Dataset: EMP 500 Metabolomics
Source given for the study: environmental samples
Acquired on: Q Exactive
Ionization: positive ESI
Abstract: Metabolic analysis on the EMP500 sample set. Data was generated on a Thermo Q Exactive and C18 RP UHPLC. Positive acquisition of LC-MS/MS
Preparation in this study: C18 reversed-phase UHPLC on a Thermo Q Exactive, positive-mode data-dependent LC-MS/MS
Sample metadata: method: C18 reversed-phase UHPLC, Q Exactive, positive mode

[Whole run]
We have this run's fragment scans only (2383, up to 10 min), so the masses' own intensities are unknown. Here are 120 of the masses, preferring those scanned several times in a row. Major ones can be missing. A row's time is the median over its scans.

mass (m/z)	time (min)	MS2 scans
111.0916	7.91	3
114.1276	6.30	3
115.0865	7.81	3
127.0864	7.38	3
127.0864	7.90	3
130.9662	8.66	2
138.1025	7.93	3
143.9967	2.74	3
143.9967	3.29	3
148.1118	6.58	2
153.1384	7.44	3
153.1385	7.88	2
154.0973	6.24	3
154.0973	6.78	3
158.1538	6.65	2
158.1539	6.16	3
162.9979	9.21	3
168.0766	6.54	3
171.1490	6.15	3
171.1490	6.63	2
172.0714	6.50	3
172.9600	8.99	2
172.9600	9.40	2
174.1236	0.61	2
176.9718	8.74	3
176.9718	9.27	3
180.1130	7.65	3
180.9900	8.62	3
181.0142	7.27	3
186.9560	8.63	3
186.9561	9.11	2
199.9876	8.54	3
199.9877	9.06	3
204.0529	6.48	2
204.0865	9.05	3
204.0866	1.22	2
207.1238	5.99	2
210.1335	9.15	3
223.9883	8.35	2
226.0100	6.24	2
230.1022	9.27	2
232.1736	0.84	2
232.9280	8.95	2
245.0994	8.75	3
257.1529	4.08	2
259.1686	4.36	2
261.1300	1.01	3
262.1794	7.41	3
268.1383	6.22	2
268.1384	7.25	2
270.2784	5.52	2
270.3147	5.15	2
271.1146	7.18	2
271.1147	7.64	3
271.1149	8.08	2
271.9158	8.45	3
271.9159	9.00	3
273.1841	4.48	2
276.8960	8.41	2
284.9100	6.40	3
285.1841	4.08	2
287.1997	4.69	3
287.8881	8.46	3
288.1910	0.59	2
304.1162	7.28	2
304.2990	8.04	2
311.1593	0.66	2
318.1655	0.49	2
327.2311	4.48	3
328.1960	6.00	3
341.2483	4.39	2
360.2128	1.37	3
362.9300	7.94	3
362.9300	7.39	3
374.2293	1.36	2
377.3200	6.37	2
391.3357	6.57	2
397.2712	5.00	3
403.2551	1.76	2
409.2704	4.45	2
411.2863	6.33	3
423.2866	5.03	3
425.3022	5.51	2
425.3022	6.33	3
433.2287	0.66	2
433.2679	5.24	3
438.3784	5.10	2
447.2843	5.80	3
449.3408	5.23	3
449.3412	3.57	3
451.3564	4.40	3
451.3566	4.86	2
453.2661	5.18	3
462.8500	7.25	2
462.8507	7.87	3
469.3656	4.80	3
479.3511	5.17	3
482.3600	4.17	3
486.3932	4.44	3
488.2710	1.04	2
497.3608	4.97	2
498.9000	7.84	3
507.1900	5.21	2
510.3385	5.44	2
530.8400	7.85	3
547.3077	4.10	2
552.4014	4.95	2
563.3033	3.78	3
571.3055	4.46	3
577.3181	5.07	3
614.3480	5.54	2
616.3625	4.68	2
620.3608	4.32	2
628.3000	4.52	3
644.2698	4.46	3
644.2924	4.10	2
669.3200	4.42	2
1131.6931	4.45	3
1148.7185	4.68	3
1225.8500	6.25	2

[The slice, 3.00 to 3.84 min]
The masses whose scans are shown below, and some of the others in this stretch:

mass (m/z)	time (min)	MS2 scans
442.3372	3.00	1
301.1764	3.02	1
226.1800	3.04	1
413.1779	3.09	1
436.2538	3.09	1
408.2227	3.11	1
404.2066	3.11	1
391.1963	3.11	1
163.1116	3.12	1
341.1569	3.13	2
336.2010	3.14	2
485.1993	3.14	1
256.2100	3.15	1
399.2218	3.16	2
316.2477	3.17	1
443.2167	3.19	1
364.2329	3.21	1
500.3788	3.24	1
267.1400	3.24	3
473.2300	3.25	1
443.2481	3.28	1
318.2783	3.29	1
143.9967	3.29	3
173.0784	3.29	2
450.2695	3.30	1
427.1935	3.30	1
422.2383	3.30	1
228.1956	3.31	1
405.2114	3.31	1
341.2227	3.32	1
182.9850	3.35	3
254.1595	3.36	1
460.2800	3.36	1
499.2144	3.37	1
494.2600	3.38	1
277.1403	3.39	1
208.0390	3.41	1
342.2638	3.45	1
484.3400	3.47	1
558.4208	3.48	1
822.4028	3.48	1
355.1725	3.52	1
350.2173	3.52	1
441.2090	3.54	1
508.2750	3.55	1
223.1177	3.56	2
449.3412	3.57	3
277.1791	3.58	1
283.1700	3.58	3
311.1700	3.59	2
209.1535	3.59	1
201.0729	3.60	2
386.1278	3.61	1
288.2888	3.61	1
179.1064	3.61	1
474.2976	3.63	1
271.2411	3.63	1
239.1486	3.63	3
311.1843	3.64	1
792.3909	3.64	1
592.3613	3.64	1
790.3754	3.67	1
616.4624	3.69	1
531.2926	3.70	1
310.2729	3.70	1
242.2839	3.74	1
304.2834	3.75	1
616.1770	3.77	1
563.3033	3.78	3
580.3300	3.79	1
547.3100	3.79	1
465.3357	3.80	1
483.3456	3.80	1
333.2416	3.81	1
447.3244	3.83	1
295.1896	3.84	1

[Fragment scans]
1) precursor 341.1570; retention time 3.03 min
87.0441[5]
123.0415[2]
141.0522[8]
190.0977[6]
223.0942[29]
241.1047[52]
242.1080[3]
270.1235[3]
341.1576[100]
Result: Ion C15H26NaO7+, likely [M+Na]+ of C15H26O7; structure open.
Annotated peaks: 87.0441 C4H7O2+ | 123.0415 C5H8NaO2+ | 141.0522 C5H10NaO3+ | 223.0942 C10H16NaO4+ | 241.1047 C10H18NaO5+ | 341.1576 precursor

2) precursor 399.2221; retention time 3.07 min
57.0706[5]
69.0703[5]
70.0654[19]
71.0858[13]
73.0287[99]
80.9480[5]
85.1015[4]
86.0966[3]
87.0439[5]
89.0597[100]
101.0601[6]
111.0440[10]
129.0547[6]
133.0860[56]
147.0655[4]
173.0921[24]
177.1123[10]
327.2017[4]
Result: By mass alone: 173.0921 C7H13N2O3+, 133.0860 C6H13O3+, 129.0547 C6H9O3+, 101.0601 C5H9O2+, 89.0597 C4H9O2+, 73.0287 C3H5O2+, 71.0858 C5H11+, 70.0654 C4H8N+, 69.0703 C5H9+, 57.0706 C4H9+. Often a marker: 133.0860 (polyethylene glycol unit), 89.0597 (polyethylene glycol unit), 70.0654 (proline immonium); isomers are possible. No confident formula. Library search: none.

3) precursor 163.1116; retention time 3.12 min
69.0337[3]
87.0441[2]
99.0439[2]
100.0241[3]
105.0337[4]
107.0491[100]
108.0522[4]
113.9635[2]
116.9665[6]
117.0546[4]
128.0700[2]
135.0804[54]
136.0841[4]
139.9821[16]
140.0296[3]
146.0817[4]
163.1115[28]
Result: The ion is C11H15O+. This scan alone may not settle the call.
Annotated peaks: 105.0337 C7H5O+ (C4H10 lost) | 107.0491 C7H7O+ (C4H8 lost) | 135.0804 C9H11O+ (C2H4 lost) | 163.1115 precursor

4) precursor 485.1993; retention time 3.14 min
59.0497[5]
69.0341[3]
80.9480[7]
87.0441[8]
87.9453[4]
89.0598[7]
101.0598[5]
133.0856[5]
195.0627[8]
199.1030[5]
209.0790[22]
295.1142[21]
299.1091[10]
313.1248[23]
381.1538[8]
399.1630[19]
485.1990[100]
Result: Tentative composition C21H34NaO11+.
Annotated peaks: 59.0497 C3H7O+ | 69.0341 C4H5O+ | 87.0441 C4H7O2+ | 89.0598 C4H9O2+ | 101.0598 C5H9O2+ | 133.0856 C6H13O3+ | 195.0627 C8H12NaO4+ | 209.0790 C9H14NaO4+ | 295.1142 C13H20NaO6+ | 299.1091 C12H20NaO7+ | 313.1248 C13H22NaO7+ | 485.1990 precursor

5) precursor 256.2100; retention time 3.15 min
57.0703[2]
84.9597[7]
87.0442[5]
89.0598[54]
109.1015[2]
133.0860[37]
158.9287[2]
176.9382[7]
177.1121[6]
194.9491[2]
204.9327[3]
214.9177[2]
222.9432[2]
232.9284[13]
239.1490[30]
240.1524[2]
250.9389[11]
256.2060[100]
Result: No confident formula. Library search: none.

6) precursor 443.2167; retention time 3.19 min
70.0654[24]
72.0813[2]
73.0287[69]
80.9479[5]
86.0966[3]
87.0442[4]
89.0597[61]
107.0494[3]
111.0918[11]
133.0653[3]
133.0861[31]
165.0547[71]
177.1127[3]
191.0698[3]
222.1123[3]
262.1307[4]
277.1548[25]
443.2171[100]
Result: Ranked ion formulas (unconfirmed): C24H31N2O6+, score 0.60. Assuming C24H31N2O6+: peaks explained: 277.1548 C15H21N2O3+, 222.1123 C12H16NO3+, 191.0698 C11H11O3+, 165.0547 C9H9O3+, 133.0653 C9H9O+, 111.0918 C6H11N2+, 87.0442 C4H7O2+, 73.0287 C3H5O2+, 70.0654 C4H8N+. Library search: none.

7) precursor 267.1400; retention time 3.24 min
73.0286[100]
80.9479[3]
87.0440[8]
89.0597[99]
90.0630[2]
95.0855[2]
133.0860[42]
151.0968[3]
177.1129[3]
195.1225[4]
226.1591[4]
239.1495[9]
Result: By mass alone: 89.0597 C4H9O2+, 87.0440 C4H7O2+, 73.0286 C3H5O2+. Often a marker: 89.0597 (polyethylene glycol unit); isomers are possible. No confident formula. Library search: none.

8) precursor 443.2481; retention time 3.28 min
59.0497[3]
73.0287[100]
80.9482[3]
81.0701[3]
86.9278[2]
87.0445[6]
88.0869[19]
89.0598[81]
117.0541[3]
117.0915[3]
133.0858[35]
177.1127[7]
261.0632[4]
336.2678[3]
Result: Ion C19H39O11+, likely [M+H]+ of C19H38O11; structure open.
Chance of each structure for C19H38O11 [M+H]+: O=COCCOCCOCCOCCOCCOCCOCCOCCOCCO (in silico) (0.17) | O=C(O)CCOCCOCCOCCOCCOCCOCCOCCOCCO (0.05) | none of these (0.78)
Annotated peaks: 73.0287 C3H5O2+ | 87.0445 C4H7O2+ | 89.0598 C4H9O2+ | 133.0858 C6H13O3+ | 177.1127 C8H17O4+

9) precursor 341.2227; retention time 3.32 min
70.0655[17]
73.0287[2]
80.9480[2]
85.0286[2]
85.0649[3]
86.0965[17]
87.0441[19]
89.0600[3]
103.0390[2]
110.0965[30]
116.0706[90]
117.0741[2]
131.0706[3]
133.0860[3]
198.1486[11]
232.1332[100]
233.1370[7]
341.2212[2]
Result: Tentative composition C21H29N2O2+.
Annotated peaks: 70.0655 C4H8N+ | 86.0965 C5H12N+ | 87.0441 C4H7O2+ | 110.0965 C7H12N+ | 116.0706 C5H10NO2+ | 198.1486 C11H20NO2+ | 232.1332 C14H18NO2+ | 341.2212 precursor

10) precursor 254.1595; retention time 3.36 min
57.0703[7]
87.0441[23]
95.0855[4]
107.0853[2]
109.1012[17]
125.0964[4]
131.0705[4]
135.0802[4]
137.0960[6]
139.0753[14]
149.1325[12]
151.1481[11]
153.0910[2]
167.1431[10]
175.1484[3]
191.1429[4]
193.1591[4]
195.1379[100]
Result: The ion is C10H24NO6+. This scan alone may not settle the call. Some main peaks are unassigned, so the spectrum may be mixed.

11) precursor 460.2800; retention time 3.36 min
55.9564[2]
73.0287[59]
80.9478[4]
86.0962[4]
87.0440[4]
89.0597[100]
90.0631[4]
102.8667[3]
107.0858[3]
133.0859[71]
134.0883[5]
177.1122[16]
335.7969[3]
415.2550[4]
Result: By mass alone: 89.0597 C4H9O2+, 73.0287 C3H5O2+. Often a marker: 89.0597 (polyethylene glycol unit); isomers are possible. Ranked ion formulas (unconfirmed): C25H38N3O5+, score 0.40; C23H43NO6P+, score 0.24; C21H44NNaO6P+, score 0.17. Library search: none.

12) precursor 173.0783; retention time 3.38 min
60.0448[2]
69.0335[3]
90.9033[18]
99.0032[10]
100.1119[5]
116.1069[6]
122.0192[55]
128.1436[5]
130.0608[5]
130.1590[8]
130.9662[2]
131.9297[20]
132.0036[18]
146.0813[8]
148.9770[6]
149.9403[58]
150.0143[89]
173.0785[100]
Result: Tentative composition C6H14NaO4+. This scan alone may not settle the call. Some main peaks are unassigned, so the spectrum may be mixed.

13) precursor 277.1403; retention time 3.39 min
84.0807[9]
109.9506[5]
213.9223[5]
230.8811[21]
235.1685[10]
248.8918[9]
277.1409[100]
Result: Reads as inorganic or metal-containing ion.

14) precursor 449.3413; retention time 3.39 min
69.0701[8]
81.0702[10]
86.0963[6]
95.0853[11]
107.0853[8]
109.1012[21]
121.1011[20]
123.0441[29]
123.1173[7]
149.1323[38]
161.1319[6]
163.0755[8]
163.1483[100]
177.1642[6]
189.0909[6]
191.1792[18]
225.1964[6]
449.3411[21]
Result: Tentative composition C31H45O2+. Likely class: Prenol lipids.
Annotated peaks: 69.0701 C5H9+ | 81.0702 C6H9+ | 95.0853 C7H11+ | 107.0853 C8H11+ | 109.1012 C8H13+ | 121.1011 C9H13+ | 123.0441 C7H7O2+ | 123.1173 C9H15+ | 149.1323 C11H17+ | 161.1319 C12H17+ | 163.0755 C10H11O2+ | 163.1483 C12H19+ | 177.1642 C13H21+ | 189.0909 C12H13O2+ | 191.1792 C14H23+ | 449.3411 precursor

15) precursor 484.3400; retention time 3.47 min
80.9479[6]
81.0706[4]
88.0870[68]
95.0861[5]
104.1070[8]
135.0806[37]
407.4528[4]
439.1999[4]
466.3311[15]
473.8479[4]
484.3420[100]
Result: Tentative composition C30H46NO4+. This scan alone may not settle the call.

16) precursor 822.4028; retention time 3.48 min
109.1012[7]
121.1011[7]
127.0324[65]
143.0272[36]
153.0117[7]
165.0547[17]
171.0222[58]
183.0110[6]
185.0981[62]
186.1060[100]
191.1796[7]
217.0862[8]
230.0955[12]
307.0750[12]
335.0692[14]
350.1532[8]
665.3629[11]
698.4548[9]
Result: By mass alone: 121.1011 C9H13+, 109.1012 C8H13+. No confident formula. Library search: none.

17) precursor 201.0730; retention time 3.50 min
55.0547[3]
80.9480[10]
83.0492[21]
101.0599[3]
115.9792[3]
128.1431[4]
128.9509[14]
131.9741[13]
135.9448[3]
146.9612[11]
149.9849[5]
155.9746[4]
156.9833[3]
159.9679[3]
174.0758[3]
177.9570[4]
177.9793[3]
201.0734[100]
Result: Reads as inorganic or metal-containing ion.

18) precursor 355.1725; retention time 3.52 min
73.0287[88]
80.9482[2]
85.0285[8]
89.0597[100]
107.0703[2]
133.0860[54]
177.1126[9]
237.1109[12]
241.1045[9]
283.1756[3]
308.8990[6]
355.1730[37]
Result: Ion C16H28NaO7+, likely [M+Na]+ of C16H28O7; structure open.
Annotated peaks: 73.0287 C3H5O2+ | 85.0285 C4H5O2+ | 89.0597 C4H9O2+ | 133.0860 C6H13O3+ | 177.1126 C8H17O4+ | 241.1045 C10H18NaO5+ | 355.1730 precursor

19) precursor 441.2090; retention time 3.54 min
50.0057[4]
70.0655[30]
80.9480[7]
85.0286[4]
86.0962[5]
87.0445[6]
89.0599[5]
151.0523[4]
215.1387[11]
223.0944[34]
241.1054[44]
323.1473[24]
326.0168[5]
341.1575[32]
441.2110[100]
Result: By mass alone: 89.0599 C4H9O2+, 87.0445 C4H7O2+, 86.0962 C5H12N+, 85.0286 C4H5O2+, 70.0655 C4H8N+. Often a marker: 70.0655 (proline immonium); isomers are possible. Ranked ion formulas (unconfirmed): C16H34N4O8P+, score 0.16. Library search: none.

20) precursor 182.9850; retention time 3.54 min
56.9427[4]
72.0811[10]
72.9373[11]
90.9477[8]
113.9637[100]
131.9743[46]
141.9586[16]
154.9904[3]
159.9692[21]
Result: Reads as inorganic or metal-containing ion.

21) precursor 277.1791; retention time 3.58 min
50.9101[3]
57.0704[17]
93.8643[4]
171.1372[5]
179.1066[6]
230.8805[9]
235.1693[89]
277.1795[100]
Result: Tentatively (2,6-ditert-butyl-4-formylphenyl) acetate, CC(=O)Oc1c(C(C)(C)C)cc(C=O)cc1C(C)(C)C or a related isomer (C17H24O3, [M+H]+).
Chance of each structure for C17H24O3 [M+H]+: (2,6-ditert-butyl-4-formylphenyl) acetate, CC(=O)Oc1c(C(C)(C)C)cc(C=O)cc1C(C)(C)C (0.21) | (2,4-ditert-butyl-6-formylphenyl) acetate, CC(=O)Oc1c(C=O)cc(C(C)(C)C)cc1C(C)(C)C (0.05) | (3,6-ditert-butyl-2-formylphenyl) acetate, CC(=O)Oc1c(C(C)(C)C)ccc(C(C)(C)C)c1C=O (0.03) | CC(=O)OC=C1C=C(C(C)(C)C)C(=O)C(C(C)(C)C)=C1 (0.03) | none of these (0.68)
Annotated peaks: 57.0704 C4H9+ | 171.1372 C10H19O2+ | 179.1066 C11H15O2+ (C6H10O lost) | 235.1693 C15H23O2+ (C2H2O lost) | 277.1795 precursor

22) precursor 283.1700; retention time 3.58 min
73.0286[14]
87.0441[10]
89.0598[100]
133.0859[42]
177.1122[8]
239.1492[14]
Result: By mass alone: 133.0859 C6H13O3+, 89.0598 C4H9O2+, 87.0441 C4H7O2+, 73.0286 C3H5O2+. Often a marker: 133.0859 (polyethylene glycol unit), 89.0598 (polyethylene glycol unit); isomers are possible. No confident formula. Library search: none.

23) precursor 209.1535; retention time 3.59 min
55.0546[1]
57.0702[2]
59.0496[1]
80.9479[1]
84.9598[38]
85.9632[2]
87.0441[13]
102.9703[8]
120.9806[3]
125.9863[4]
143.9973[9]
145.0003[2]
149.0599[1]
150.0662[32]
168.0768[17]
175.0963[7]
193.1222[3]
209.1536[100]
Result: The ion is C13H21O2+. This scan alone may not settle the call.

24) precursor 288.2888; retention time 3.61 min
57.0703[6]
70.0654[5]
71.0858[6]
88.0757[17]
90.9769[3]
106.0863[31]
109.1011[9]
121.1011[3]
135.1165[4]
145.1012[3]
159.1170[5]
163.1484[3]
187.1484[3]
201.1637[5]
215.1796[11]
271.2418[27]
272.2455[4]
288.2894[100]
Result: Tentative composition C17H38NO2+.
Annotated peaks: 57.0703 C4H9+ | 70.0654 C4H8N+ | 71.0858 C5H11+ | 88.0757 C4H10NO+ | 106.0863 C4H12NO2+ | 109.1011 C8H13+ | 121.1011 C9H13+ | 135.1165 C10H15+ | 288.2894 precursor

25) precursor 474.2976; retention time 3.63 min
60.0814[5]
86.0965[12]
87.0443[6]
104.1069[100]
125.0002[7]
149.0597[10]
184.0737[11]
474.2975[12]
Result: Tentative composition C24H45NO6P+.
Annotated peaks: 60.0814 C3H10N+ | 86.0965 C5H12N+ | 87.0443 C4H7O2+ | 104.1069 C5H14NO+ | 125.0002 C2H6O4P+ | 149.0597 C9H9O2+ | 184.0737 C5H15NO4P+ | 474.2975 precursor

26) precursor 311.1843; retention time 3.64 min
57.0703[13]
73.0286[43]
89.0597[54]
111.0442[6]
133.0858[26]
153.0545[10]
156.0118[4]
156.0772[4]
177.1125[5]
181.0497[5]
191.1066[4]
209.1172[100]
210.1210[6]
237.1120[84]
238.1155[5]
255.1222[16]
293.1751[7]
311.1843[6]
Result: Tentative composition C17H27O5+. This scan alone may not settle the call.
Annotated peaks: 57.0703 C4H9+ | 73.0286 C3H5O2+ | 111.0442 C6H7O2+ | 153.0545 C8H9O3+ | 181.0497 C9H9O4+ | 191.1066 C12H15O2+ | 209.1172 C12H17O3+ | 237.1120 C13H17O4+ (C4H10O lost) | 255.1222 C13H19O5+ (C4H8 lost) | 293.1751 C17H25O4+ (H2O lost) | 311.1843 precursor

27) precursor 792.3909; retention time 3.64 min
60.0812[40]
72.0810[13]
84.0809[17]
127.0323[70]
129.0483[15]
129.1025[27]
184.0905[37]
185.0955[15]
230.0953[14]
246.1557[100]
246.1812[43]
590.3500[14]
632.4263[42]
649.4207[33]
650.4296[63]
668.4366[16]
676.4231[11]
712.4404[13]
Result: By mass alone: 129.1025 C6H13N2O+, 84.0809 C5H10N+, 72.0810 C4H10N+, 60.0812 C3H10N+. Often a marker: 84.0809 (lysine or pipecolate immonium); isomers are possible. No confident formula. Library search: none.

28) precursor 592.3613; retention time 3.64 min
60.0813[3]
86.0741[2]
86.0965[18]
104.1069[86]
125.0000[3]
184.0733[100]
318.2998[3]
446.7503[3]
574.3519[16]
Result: Tentative composition C29H55NO9P+.
Annotated peaks: 86.0965 C5H12N+ | 104.1069 C5H14NO+ | 184.0733 C5H15NO4P+ | 574.3519 C29H53NO8P+ (H2O lost)

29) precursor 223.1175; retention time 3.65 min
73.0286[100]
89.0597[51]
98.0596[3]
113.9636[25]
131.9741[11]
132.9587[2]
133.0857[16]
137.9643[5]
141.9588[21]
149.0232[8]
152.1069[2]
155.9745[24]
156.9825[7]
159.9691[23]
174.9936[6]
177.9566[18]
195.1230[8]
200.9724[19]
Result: [M+H]+ of C9H18O6; best candidate, uncertain: 2-[2-[2-(2-hydroxyethoxy)ethoxy]ethoxy]ethyl formate, O=COCCOCCOCCOCCO.
Chance of each structure for C9H18O6 [M+H]+: 2-[2-[2-(2-hydroxyethoxy)ethoxy]ethoxy]ethyl formate, O=COCCOCCOCCOCCO (0.51) | none of these (0.49)
Annotated peaks: 73.0286 C3H5O2+ | 89.0597 C4H9O2+ | 133.0857 C6H13O3+ (C3H6O3 lost) | 195.1230 C8H19O5+ (CO lost)

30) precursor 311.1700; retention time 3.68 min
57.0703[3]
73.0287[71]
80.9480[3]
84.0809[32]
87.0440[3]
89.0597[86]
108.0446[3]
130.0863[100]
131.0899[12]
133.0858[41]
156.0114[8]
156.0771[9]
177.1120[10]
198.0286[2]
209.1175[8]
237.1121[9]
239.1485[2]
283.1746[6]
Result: By mass alone: 130.0863 C6H12NO2+, 89.0597 C4H9O2+, 84.0809 C5H10N+, 73.0287 C3H5O2+. Often a marker: 89.0597 (polyethylene glycol unit), 84.0809 (lysine or pipecolate immonium); isomers are possible. No confident formula. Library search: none.

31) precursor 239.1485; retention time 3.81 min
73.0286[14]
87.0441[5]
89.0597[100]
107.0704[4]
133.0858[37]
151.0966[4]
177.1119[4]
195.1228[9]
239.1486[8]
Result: Likely pentaethylene glycol, OCCOCCOCCOCCOCCO (C10H22O6, [M+H]+). Likely class: Organooxygen compounds.
Chance of each structure for C10H22O6 [M+H]+: pentaethylene glycol, OCCOCCOCCOCCOCCO (0.88) | none of these (0.12)
Annotated peaks: 73.0286 C3H5O2+ | 87.0441 C4H7O2+ | 89.0597 C4H9O2+ from *CCOCCO | 133.0858 C6H13O3+ from *CCOCCOCCO | 195.1228 C8H19O5+ (C2H4O lost) | 239.1486 precursor

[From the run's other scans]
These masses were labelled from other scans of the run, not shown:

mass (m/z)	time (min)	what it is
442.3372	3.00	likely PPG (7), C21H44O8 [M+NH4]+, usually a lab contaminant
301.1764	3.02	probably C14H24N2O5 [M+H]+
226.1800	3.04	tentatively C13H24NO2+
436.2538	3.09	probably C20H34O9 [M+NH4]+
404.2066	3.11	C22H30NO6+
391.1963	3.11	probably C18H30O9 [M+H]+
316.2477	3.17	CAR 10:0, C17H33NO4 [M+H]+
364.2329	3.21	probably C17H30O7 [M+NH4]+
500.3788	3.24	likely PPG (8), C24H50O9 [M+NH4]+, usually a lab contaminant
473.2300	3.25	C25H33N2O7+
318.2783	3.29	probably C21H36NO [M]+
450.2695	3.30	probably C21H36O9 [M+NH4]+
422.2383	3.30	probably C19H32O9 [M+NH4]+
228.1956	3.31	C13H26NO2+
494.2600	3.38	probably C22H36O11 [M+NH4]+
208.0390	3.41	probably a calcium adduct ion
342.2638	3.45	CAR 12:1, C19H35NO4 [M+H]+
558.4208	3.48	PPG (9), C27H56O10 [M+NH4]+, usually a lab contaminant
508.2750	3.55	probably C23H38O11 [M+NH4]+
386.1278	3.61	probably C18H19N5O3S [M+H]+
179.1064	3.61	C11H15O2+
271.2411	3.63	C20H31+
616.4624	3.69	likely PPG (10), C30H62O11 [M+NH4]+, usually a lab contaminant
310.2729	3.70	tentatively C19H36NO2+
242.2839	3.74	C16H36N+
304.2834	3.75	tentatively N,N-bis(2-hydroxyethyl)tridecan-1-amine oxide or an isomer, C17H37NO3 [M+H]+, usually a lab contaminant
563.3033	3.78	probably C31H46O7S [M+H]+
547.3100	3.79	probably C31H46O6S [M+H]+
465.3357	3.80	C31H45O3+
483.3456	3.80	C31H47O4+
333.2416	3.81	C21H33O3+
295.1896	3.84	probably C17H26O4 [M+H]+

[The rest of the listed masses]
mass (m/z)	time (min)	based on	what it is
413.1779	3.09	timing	probably [M+Na]+ of the molecule that gives 391.1963 (C18H30O9)
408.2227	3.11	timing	probably [M+NH4]+ of the molecule that gives 391.1963 (C18H30O9)
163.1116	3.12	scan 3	probably C11H15O+
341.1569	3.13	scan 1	probably C15H26O7 [M+Na]+
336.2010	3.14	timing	probably [M+NH4]+ of the molecule that gives 341.1569 (C15H26O7)
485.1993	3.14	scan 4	tentatively C21H34NaO11+
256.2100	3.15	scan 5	unassigned
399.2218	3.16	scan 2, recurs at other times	unassigned (perhaps background, or a peak's tail)
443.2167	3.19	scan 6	unassigned
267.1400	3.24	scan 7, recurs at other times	unassigned (perhaps background, or a peak's tail)
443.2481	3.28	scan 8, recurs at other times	probably C19H38O11 [M+H]+ (perhaps background, or a peak's tail)
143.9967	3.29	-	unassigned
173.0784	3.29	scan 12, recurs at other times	tentatively C6H14NaO4+ (the spectrum may be mixed) (perhaps background, or a peak's tail)
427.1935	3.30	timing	probably [M+Na]+ of the molecule that gives 422.2383 (C19H32O9)
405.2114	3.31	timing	probably [M+H]+ of the molecule that gives 422.2383 (C19H32O9)
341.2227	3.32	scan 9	tentatively C21H29N2O2+
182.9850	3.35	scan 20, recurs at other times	probably an inorganic or metal-containing ion (perhaps background, or a peak's tail)
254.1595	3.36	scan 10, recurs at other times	probably C10H24NO6+ (the spectrum may be mixed) (perhaps background, or a peak's tail)
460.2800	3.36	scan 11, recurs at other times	unassigned (perhaps background, or a peak's tail)
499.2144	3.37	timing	probably [M+Na]+ of the molecule that gives 494.2600 (C22H36O11)
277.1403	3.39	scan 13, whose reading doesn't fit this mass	unassigned
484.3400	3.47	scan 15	tentatively C30H46NO4+
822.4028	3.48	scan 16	unassigned
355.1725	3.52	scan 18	probably C16H28O7 [M+Na]+
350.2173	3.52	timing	probably [M+NH4]+ of the molecule that gives 355.1725 (C16H28O7)
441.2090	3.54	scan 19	unassigned
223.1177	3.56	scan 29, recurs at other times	tentatively 2-[2-[2-(2-hydroxyethoxy)ethoxy]ethoxy]ethyl formate, C9H18O6 [M+H]+, usually a lab contaminant (perhaps background, or a peak's tail)
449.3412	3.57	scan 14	tentatively C31H45O2+
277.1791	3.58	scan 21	tentatively (2,6-ditert-butyl-4-formylphenyl) acetate or an isomer, C17H24O3 [M+H]+, usually a lab contaminant
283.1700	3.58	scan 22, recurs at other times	unassigned (perhaps background, or a peak's tail)
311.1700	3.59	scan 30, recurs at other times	unassigned (perhaps background, or a peak's tail)
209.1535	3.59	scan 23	probably C13H21O2+
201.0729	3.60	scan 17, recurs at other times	probably an inorganic or metal-containing ion (perhaps background, or a peak's tail)
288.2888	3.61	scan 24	tentatively C17H38NO2+
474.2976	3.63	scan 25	tentatively C24H45NO6P+
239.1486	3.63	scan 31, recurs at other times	likely pentaethylene glycol, C10H22O6 [M+H]+, usually a lab contaminant (perhaps background, or a peak's tail)
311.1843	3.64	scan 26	tentatively C17H27O5+
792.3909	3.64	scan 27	unassigned
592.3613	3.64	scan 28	tentatively C29H55NO9P+
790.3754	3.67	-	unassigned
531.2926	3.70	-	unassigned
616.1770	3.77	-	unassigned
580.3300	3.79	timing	probably [M+NH4]+ of the molecule that gives 563.3033 (C31H46O7S)
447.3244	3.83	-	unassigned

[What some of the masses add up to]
- At 3.11 min, 3 masses probably come from one molecule, C18H30O9: 391.1963 [M+H]+, 413.1779 [M+Na]+ and 408.2227 [M+NH4]+.
- At 3.13 min, 2 masses probably come from one molecule, C15H26O7: 341.1569 [M+Na]+ and 336.2010 [M+NH4]+.
- At 3.30 min, 3 masses probably come from one molecule, C19H32O9: 422.2383 [M+NH4]+, 405.2114 [M+H]+ and 427.1935 [M+Na]+.
- At 3.38 min, 2 masses probably come from one molecule, C22H36O11: 494.2600 [M+NH4]+ and 499.2144 [M+Na]+.
- At 3.52 min, 2 masses probably come from one molecule, C16H28O7: 355.1725 [M+Na]+ and 350.2173 [M+NH4]+.
- At 3.78 min, 2 masses probably come from one molecule, C31H46O7S: 563.3033 [M+H]+ and 580.3300 [M+NH4]+.